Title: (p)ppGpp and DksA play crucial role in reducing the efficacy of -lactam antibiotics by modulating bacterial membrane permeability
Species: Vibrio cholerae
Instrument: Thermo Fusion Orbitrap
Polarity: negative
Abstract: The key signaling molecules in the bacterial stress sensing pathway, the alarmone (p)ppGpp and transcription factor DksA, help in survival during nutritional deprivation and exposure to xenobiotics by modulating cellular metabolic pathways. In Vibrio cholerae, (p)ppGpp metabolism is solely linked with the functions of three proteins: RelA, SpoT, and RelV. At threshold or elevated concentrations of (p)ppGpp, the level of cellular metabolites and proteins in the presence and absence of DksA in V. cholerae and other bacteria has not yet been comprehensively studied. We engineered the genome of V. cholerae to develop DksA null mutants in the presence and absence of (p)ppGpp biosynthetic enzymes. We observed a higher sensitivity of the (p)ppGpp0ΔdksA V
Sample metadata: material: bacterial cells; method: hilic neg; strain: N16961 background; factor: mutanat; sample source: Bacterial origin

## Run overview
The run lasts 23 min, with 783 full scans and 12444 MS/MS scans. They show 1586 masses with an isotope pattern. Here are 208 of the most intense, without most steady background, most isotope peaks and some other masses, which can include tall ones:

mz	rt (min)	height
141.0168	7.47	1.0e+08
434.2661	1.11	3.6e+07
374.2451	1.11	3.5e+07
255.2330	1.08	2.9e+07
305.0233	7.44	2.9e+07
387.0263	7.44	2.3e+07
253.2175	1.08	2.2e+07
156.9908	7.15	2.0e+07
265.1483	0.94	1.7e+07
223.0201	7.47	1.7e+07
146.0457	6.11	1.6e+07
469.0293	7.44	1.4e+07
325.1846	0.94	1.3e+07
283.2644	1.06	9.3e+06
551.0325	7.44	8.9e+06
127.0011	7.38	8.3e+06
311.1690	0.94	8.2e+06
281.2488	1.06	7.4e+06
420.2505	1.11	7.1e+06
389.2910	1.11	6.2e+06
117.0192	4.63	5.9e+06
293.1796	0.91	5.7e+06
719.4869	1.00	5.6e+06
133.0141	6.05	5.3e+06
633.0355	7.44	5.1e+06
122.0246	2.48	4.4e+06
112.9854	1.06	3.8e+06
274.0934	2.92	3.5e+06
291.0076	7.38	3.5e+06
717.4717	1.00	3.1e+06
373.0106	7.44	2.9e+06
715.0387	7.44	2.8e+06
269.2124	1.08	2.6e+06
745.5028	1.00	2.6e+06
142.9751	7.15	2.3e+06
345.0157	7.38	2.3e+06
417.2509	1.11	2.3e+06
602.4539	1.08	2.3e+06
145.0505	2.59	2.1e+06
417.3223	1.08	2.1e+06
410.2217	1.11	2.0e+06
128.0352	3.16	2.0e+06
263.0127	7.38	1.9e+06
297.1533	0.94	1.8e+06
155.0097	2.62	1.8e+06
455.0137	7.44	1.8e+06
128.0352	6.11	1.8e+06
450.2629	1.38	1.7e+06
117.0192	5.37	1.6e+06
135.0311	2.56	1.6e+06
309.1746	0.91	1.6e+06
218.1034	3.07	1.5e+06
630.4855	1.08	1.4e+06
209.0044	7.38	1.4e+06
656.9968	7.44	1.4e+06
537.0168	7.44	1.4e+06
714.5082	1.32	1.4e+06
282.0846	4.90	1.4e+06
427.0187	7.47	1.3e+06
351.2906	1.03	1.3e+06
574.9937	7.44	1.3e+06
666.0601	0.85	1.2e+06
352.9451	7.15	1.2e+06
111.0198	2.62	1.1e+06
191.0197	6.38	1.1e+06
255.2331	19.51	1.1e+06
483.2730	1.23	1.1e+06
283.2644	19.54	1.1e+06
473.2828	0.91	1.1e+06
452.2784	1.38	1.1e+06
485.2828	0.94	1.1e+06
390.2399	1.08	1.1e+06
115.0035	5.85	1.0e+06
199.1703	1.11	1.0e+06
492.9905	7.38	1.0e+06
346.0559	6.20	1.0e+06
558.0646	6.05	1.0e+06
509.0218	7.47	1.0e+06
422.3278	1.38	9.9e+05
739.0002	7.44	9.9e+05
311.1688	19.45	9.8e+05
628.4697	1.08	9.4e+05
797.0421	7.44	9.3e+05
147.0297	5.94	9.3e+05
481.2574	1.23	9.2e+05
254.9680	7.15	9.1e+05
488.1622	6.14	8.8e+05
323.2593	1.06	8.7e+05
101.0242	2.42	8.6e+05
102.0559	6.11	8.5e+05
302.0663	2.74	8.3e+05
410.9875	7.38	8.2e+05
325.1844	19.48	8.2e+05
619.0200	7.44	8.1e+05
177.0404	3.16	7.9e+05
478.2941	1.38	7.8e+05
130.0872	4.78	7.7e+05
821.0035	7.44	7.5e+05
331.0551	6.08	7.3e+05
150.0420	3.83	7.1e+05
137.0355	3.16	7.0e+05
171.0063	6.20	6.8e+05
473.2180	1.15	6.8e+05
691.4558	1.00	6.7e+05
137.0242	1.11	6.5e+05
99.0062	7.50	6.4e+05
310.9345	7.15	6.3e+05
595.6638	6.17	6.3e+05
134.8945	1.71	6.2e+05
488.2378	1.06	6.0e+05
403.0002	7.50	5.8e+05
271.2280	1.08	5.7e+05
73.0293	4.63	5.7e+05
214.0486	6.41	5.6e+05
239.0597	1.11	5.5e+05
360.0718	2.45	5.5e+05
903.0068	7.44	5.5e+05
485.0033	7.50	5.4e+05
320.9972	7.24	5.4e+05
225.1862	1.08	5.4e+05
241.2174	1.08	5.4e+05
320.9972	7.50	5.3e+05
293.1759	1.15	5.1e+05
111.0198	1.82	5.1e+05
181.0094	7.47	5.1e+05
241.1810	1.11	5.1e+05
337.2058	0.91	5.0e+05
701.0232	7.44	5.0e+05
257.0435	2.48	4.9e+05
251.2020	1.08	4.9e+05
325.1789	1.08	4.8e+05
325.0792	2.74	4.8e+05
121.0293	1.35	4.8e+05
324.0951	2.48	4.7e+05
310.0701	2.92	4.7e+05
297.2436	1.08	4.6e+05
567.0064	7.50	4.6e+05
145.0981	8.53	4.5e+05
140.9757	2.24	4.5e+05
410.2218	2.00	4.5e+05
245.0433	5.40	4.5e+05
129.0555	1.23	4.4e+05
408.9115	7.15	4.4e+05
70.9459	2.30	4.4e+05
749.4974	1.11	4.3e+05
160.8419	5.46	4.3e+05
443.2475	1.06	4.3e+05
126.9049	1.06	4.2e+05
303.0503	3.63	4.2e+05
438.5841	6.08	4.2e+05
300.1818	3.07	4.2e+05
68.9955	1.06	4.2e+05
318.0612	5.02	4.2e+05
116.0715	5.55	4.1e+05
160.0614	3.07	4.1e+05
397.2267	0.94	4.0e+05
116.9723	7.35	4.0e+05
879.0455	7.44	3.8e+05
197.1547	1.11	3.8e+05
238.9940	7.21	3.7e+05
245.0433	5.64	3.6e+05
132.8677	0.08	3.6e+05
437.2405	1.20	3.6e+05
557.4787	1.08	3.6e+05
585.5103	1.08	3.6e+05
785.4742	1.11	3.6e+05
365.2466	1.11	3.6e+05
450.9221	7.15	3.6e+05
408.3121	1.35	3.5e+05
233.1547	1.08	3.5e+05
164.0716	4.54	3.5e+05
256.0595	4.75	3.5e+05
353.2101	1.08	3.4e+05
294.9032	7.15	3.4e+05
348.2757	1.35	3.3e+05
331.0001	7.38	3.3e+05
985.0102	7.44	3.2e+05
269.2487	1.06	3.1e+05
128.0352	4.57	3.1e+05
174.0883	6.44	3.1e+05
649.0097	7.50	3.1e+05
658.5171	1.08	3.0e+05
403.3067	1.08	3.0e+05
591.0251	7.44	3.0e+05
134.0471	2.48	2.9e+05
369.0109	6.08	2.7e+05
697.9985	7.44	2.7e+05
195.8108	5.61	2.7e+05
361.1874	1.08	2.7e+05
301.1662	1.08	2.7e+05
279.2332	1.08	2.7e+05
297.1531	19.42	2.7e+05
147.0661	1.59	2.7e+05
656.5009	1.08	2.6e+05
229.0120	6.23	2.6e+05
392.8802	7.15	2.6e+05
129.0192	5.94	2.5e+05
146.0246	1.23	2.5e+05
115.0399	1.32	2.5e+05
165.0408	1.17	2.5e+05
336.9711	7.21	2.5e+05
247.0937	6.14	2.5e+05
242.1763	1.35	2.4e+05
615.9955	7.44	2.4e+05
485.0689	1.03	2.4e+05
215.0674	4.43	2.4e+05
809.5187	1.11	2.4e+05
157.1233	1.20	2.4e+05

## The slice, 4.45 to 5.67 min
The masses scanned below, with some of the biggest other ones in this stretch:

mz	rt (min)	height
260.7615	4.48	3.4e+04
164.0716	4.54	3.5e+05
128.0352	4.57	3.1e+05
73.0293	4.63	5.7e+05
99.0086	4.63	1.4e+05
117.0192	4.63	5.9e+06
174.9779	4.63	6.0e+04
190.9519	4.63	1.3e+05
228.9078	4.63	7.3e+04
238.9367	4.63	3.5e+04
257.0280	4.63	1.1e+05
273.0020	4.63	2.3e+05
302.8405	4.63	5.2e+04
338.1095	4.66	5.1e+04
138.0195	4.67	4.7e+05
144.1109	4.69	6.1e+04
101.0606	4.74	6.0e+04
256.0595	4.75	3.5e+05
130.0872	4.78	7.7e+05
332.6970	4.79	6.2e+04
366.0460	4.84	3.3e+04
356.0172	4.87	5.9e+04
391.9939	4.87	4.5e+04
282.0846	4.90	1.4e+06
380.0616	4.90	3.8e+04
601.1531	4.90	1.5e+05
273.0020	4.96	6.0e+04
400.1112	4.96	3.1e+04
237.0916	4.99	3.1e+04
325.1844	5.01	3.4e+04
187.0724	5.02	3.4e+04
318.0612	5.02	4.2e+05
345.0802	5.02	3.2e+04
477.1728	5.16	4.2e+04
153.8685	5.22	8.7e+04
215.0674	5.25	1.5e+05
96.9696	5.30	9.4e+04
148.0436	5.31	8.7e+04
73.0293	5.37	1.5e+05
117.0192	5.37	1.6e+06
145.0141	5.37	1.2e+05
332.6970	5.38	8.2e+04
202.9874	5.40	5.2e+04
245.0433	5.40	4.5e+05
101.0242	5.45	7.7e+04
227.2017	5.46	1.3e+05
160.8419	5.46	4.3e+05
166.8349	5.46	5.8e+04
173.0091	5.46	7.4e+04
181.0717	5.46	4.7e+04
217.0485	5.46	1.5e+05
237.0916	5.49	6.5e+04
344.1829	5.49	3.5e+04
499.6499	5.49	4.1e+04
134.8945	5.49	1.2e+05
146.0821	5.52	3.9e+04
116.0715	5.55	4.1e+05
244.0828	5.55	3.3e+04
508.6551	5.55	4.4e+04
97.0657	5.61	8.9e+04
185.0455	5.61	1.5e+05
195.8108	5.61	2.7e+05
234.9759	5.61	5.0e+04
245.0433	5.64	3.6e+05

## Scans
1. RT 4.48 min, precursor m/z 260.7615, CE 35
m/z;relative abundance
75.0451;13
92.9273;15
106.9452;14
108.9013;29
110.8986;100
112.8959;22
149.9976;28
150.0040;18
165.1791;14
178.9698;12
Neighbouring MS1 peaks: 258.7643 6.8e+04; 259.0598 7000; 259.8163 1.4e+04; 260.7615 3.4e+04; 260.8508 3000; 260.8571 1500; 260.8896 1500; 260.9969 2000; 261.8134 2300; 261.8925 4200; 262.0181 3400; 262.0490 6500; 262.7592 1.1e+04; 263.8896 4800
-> Reads as inorganic or metal-containing ion.

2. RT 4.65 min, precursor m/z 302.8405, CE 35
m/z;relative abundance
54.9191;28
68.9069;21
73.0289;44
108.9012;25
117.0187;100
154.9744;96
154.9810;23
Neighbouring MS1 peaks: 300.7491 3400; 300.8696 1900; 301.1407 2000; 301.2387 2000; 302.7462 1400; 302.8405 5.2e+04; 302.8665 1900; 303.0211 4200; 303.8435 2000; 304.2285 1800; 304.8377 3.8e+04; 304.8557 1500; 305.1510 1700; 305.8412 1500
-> Unknown.

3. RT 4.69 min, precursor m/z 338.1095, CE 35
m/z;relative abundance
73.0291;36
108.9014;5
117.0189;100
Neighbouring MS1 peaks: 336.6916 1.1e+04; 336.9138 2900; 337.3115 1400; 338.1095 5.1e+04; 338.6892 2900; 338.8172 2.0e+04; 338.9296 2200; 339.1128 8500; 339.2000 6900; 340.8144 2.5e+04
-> Tentative composition C12H20NO10-.

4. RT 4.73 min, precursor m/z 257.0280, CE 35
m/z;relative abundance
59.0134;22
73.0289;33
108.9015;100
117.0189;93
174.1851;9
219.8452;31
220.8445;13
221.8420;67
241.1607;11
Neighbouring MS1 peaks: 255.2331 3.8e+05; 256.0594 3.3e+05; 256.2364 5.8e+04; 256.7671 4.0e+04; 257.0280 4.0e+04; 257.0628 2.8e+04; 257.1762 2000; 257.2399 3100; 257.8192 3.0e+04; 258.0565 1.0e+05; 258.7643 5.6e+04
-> Not annotated. The spectrum may be mixed.

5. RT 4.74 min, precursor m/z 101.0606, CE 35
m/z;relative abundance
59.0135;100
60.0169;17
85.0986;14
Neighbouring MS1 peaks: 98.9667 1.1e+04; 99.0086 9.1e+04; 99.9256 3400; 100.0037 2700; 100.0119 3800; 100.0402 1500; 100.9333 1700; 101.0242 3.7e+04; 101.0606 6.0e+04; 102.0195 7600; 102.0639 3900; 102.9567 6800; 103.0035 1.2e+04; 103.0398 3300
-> Mass differences fit C3H6 to 59.0135. Ion formula C5H9O2-; adduct and structure open. A better scan would help confirm this.

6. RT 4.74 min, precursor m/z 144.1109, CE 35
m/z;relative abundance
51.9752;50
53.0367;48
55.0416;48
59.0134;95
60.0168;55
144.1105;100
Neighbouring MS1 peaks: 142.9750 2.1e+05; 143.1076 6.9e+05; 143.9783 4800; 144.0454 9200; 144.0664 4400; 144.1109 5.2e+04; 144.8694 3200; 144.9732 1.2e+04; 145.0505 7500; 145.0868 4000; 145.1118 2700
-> Ion formula C8H15O2-; adduct and structure open. What was isolated is the M+1 isotope of that ion.

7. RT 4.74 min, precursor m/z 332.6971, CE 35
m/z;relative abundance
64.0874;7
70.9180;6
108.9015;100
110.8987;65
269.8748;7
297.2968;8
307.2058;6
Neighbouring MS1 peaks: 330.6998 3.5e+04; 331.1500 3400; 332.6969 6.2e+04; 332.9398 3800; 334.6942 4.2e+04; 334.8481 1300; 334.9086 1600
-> Reads as inorganic or metal-containing ion.

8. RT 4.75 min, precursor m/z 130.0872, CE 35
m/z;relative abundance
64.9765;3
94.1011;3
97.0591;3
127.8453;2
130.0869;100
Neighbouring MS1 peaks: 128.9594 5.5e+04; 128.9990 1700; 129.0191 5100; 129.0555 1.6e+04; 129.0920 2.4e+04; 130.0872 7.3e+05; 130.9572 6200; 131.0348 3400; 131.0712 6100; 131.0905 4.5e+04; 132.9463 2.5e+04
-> Ion formula C6H12NO2-; adduct and structure open. A better scan would help confirm this.

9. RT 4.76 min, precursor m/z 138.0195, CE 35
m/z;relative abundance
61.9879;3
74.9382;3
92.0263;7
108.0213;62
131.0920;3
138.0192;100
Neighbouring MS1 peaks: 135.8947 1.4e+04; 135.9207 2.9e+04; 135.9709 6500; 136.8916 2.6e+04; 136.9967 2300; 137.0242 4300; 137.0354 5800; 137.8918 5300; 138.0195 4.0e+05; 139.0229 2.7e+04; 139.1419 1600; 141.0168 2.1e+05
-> Ion C6H4NO3-, likely [M-H]- of C6H5NO3; structure open.

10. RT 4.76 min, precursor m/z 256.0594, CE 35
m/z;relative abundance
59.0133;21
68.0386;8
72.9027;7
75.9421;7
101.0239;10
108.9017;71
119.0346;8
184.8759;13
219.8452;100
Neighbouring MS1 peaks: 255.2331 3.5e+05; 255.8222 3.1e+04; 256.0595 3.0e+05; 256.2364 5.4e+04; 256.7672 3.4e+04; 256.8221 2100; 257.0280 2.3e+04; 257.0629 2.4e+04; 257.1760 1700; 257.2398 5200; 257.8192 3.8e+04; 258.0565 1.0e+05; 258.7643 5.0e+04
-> Ion formula C8H15ClNO6-; adduct and structure open. This ion alone may not settle the call.

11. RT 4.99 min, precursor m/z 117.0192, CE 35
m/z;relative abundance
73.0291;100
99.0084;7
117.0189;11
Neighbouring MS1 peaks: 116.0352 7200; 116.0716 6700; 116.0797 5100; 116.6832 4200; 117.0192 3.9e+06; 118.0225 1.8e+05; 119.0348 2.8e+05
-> Mass differences fit CO2 to 73.0291. [M-H]- of C4H6O4, probably Succinic acid, O=C(O)CCC(=O)O.
Possible structures for C4H6O4 [M-H]- (probability):
- Succinic acid, O=C(O)CCC(=O)O, p=0.72
- something else, p=0.28

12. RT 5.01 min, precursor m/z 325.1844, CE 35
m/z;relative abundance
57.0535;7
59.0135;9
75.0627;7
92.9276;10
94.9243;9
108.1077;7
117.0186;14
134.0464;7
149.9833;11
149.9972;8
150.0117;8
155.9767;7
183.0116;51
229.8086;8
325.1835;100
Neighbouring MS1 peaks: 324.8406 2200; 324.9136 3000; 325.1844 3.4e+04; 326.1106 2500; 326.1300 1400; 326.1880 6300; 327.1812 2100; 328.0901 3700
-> Tentative composition C18H29O3S-. The call may need more than this one scan.

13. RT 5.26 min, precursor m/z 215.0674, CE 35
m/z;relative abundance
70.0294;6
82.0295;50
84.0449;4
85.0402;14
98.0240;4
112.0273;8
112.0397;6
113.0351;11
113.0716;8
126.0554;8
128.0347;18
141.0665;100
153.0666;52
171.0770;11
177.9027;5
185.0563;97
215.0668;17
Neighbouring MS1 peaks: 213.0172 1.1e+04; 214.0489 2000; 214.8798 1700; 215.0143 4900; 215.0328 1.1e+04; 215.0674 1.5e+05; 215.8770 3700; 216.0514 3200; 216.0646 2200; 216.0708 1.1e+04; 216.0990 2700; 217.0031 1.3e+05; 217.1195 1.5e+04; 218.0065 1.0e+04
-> Mass differences fit CH2O to 185.0563, CO2 to 171.0770, C2H2O3 to 141.0665. Tentatively O=C1CCC(C(=O)NC(CO)C(=O)O)N1 or a related isomer (C8H12N2O5, [M-H]-). Likely class: Carboxylic acids and derivatives.
Possible structures for C8H12N2O5 [M-H]- (probability):
- O=C1CCC(C(=O)NC(CO)C(=O)O)N1, p=0.42
- something else, p=0.58

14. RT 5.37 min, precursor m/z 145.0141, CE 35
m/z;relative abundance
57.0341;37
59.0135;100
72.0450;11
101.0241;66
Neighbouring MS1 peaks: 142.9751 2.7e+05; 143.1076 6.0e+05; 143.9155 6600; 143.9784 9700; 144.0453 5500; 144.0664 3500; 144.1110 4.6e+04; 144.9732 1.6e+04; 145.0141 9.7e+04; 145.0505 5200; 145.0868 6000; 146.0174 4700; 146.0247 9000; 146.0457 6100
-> Ion formula C5H5O5-; adduct and structure open.

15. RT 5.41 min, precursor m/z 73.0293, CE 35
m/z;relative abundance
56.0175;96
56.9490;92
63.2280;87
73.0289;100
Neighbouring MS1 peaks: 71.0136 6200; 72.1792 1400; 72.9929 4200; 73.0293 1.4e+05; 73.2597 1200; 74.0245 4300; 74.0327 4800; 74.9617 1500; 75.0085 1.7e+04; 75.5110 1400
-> Tentative composition C3H5O2-. Possibly formed in the source. Some main peaks are unassigned, so the spectrum may be mixed.

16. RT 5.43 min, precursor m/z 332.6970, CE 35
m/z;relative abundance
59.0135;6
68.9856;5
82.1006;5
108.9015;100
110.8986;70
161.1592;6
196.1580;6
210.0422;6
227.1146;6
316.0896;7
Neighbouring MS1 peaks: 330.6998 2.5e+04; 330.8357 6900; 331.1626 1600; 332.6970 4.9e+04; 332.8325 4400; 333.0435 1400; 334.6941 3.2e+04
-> Reads as inorganic or metal-containing ion. A better scan would help confirm this.

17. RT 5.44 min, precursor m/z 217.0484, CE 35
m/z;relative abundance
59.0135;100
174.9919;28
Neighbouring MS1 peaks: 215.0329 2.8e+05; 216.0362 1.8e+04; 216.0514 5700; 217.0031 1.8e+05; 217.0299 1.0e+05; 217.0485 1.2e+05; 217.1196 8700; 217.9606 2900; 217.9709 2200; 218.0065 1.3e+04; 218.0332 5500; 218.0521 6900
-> [M+Cl]- of C6H14O6; probably Mannitol, OCC(O)C(O)C(O)C(O)CO or a near isomer. The spectrum may be mixed.
Possible structures for C6H14O6 [M+Cl]- (probability):
- Mannitol, OCC(O)C(O)C(O)C(O)CO, p=0.22
- something else, p=0.78

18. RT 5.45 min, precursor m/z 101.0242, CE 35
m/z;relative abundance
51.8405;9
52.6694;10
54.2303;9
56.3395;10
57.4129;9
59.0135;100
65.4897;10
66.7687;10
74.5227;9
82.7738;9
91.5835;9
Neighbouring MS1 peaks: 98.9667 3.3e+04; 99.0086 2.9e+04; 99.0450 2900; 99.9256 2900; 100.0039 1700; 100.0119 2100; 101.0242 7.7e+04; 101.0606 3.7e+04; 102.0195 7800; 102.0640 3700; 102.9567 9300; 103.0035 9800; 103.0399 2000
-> Mass differences fit C2H2O to 59.0135. Ion C4H5O3-, likely [M-H]- of C4H6O3; structure open. A better scan would help confirm this.
Possible structures for C4H6O3 [M-H]- (probability):
- Acetic anhydride, CC(=O)OC(C)=O, p=0.22
- something else, p=0.78

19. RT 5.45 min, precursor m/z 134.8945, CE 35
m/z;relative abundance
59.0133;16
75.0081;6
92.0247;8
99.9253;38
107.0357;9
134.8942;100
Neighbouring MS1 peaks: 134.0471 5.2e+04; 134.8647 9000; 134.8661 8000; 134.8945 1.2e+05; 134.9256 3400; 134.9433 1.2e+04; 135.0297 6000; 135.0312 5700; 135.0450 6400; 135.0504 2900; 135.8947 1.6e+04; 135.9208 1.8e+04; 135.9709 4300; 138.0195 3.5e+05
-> No confident match or formula.

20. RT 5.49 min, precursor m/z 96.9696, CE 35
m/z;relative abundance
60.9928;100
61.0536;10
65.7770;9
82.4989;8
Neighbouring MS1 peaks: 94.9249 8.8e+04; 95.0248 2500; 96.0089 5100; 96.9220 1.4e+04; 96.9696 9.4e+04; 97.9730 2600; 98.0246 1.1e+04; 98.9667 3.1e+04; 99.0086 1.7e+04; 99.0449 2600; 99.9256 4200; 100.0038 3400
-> Mass differences fit HCl to 60.9928. Tentative composition CH2ClO3-. A better scan would help confirm this.
Possible structures (probability):
- Carbonic acid, O=C(O)O as [M+Cl]-, p=0.20
- chloromethanetriol, OC(O)(O)Cl as [M-H]-, p=0.09
- something else, p=0.71

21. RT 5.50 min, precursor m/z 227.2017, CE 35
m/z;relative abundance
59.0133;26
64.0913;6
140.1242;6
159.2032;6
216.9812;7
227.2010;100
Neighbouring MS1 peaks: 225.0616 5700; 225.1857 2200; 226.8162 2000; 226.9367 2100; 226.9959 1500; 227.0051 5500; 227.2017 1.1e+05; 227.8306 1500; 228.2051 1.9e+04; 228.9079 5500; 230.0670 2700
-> Ion C14H27O2-, likely [M-H]- of C14H28O2; structure open.
Possible structures for C14H28O2 [M-H]- (probability):
- Dodecyl acetate, CCCCCCCCCCCCOC(C)=O, p=0.25
- something else, p=0.75

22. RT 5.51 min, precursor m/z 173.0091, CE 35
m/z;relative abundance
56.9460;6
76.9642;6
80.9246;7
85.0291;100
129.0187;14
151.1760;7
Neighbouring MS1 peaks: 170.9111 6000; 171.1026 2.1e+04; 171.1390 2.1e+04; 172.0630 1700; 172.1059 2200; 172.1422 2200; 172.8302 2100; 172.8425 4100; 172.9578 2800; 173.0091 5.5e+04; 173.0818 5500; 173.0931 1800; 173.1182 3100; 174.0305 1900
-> Ion formula C6H5O6-; adduct and structure open. Likely class: Carboxylic acids and derivatives.

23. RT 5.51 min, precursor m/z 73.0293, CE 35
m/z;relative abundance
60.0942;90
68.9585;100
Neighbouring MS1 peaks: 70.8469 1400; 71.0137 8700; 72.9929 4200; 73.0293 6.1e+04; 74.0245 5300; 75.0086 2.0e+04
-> Ion formula C3H5O2-; adduct and structure open. Possibly formed in the source. Some main peaks are unassigned, so the spectrum may be mixed.

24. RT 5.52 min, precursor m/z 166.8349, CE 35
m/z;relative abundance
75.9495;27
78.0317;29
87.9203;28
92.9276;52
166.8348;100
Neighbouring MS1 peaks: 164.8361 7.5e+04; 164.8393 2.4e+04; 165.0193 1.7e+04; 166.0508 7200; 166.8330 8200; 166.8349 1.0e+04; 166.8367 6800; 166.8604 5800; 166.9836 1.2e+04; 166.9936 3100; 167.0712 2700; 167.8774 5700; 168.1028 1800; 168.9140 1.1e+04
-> Reads as inorganic or metal-containing ion. The spectrum may be mixed.

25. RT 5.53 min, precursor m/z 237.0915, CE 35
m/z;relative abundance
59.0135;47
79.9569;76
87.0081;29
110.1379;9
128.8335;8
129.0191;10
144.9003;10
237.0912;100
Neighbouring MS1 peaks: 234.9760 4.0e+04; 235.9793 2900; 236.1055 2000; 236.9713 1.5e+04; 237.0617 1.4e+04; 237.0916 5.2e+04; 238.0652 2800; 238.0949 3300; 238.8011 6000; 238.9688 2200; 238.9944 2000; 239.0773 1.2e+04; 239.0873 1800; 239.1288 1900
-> Tentatively 4-(2-Hydroxyethyl)-1-piperazineethanesulfonic acid, O=S(=O)(O)CCN1CCN(CCO)CC1 or a related isomer (C8H18N2O4S, [M-H]-).
Possible structures for C8H18N2O4S [M-H]- (probability):
- 4-(2-Hydroxyethyl)-1-piperazineethanesulfonic acid, O=S(=O)(O)CCN1CCN(CCO)CC1, p=0.29
- something else, p=0.71

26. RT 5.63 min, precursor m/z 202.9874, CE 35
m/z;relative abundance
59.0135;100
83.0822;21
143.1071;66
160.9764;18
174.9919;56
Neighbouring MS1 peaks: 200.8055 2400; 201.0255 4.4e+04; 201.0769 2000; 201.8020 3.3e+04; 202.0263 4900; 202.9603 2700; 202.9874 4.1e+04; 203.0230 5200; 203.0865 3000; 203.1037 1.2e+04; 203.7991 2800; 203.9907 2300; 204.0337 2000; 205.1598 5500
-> Mass differences fit CO to 174.9919, C2H2O to 160.9764.

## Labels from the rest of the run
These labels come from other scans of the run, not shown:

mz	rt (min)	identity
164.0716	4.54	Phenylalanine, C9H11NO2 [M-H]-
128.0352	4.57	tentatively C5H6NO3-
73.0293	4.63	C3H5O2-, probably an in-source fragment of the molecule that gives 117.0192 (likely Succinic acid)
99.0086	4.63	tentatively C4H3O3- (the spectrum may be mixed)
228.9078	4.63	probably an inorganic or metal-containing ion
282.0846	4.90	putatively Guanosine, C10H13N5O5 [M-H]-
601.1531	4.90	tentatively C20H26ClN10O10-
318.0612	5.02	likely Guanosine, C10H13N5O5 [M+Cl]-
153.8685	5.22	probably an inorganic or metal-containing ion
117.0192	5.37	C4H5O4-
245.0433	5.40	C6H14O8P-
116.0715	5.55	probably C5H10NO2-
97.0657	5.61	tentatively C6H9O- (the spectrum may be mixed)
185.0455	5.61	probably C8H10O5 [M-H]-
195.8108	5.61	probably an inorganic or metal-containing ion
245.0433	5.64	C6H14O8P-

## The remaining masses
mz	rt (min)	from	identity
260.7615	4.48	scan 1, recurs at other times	probably an inorganic or metal-containing ion (perhaps background, or a peak's tail)
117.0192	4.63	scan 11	likely Succinic acid, C4H6O4 [M-H]-
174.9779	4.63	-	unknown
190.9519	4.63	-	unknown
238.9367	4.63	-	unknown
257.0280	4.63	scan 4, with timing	probably [2M+Na-2H]- of the molecule that gives 117.0192 (likely Succinic acid)
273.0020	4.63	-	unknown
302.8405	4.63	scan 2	unknown
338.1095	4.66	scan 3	tentatively C12H20NO10-
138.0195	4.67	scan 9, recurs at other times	probably C6H5NO3 [M-H]- (perhaps background, or a peak's tail)
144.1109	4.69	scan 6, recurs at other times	perhaps an isotope peak of C8H15O2- (perhaps background, or a peak's tail)
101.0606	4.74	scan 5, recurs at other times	probably C5H9O2- (perhaps background, or a peak's tail)
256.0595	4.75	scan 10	probably C8H15ClNO6-
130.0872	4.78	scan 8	probably C6H12NO2-
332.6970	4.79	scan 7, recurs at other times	probably an inorganic or metal-containing ion (perhaps background, or a peak's tail)
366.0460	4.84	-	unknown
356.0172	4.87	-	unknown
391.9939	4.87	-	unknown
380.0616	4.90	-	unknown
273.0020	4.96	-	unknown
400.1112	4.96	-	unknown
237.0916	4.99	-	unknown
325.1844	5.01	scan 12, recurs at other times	tentatively C18H29O3S- (perhaps background, or a peak's tail)
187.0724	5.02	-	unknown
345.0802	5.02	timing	probably [M+NO3]- of the molecule that gives 318.0612 (likely Guanosine)
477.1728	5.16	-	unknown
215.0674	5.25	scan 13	tentatively O=C1CCC(C(=O)NC(CO)C(=O)O)N1 or an isomer, C8H12N2O5 [M-H]-
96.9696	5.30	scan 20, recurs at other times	tentatively CH2ClO3- (perhaps background, or a peak's tail)
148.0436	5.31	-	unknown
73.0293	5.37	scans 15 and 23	tentatively C3H5O2- (the spectrum may be mixed)
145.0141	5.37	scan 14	C5H5O5-
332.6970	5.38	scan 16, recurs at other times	probably an inorganic or metal-containing ion (perhaps background, or a peak's tail)
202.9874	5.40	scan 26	unknown
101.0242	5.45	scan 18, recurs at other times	probably C4H6O3 [M-H]- (perhaps background, or a peak's tail)
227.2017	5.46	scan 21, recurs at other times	probably C14H28O2 [M-H]- (perhaps background, or a peak's tail)
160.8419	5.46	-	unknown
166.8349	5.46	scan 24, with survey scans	probably an isotope peak of 164.8360
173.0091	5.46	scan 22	C6H5O6-
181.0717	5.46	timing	probably [M-H]- of the molecule that gives 217.0485 (likely Mannitol or an isomer)
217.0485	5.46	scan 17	likely Mannitol or an isomer, C6H14O6 [M+Cl]- (the spectrum may be mixed)
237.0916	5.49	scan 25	tentatively 4-(2-Hydroxyethyl)-1-piperazineethanesulfonic acid or an isomer, C8H18N2O4S [M-H]-, usually a lab contaminant
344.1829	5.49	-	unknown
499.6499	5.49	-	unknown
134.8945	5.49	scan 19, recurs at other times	unknown (perhaps background, or a peak's tail)
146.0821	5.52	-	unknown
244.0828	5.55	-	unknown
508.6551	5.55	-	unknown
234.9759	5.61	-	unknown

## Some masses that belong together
- At 4.63 min, 3 masses probably come from one molecule, likely Succinic acid (C4H6O4): 117.0192 [M-H]-, 257.0280 [2M+Na-2H]- and 73.0293 fragment.
- At 5.02 min, 2 masses probably come from one molecule, likely Guanosine (C10H13N5O5): 318.0612 [M+Cl]- and 345.0802 [M+NO3]-.
- At 5.46 min, 2 masses probably come from one molecule, likely Mannitol or an isomer (C6H14O6): 217.0485 [M+Cl]- and 181.0717 [M-H]-.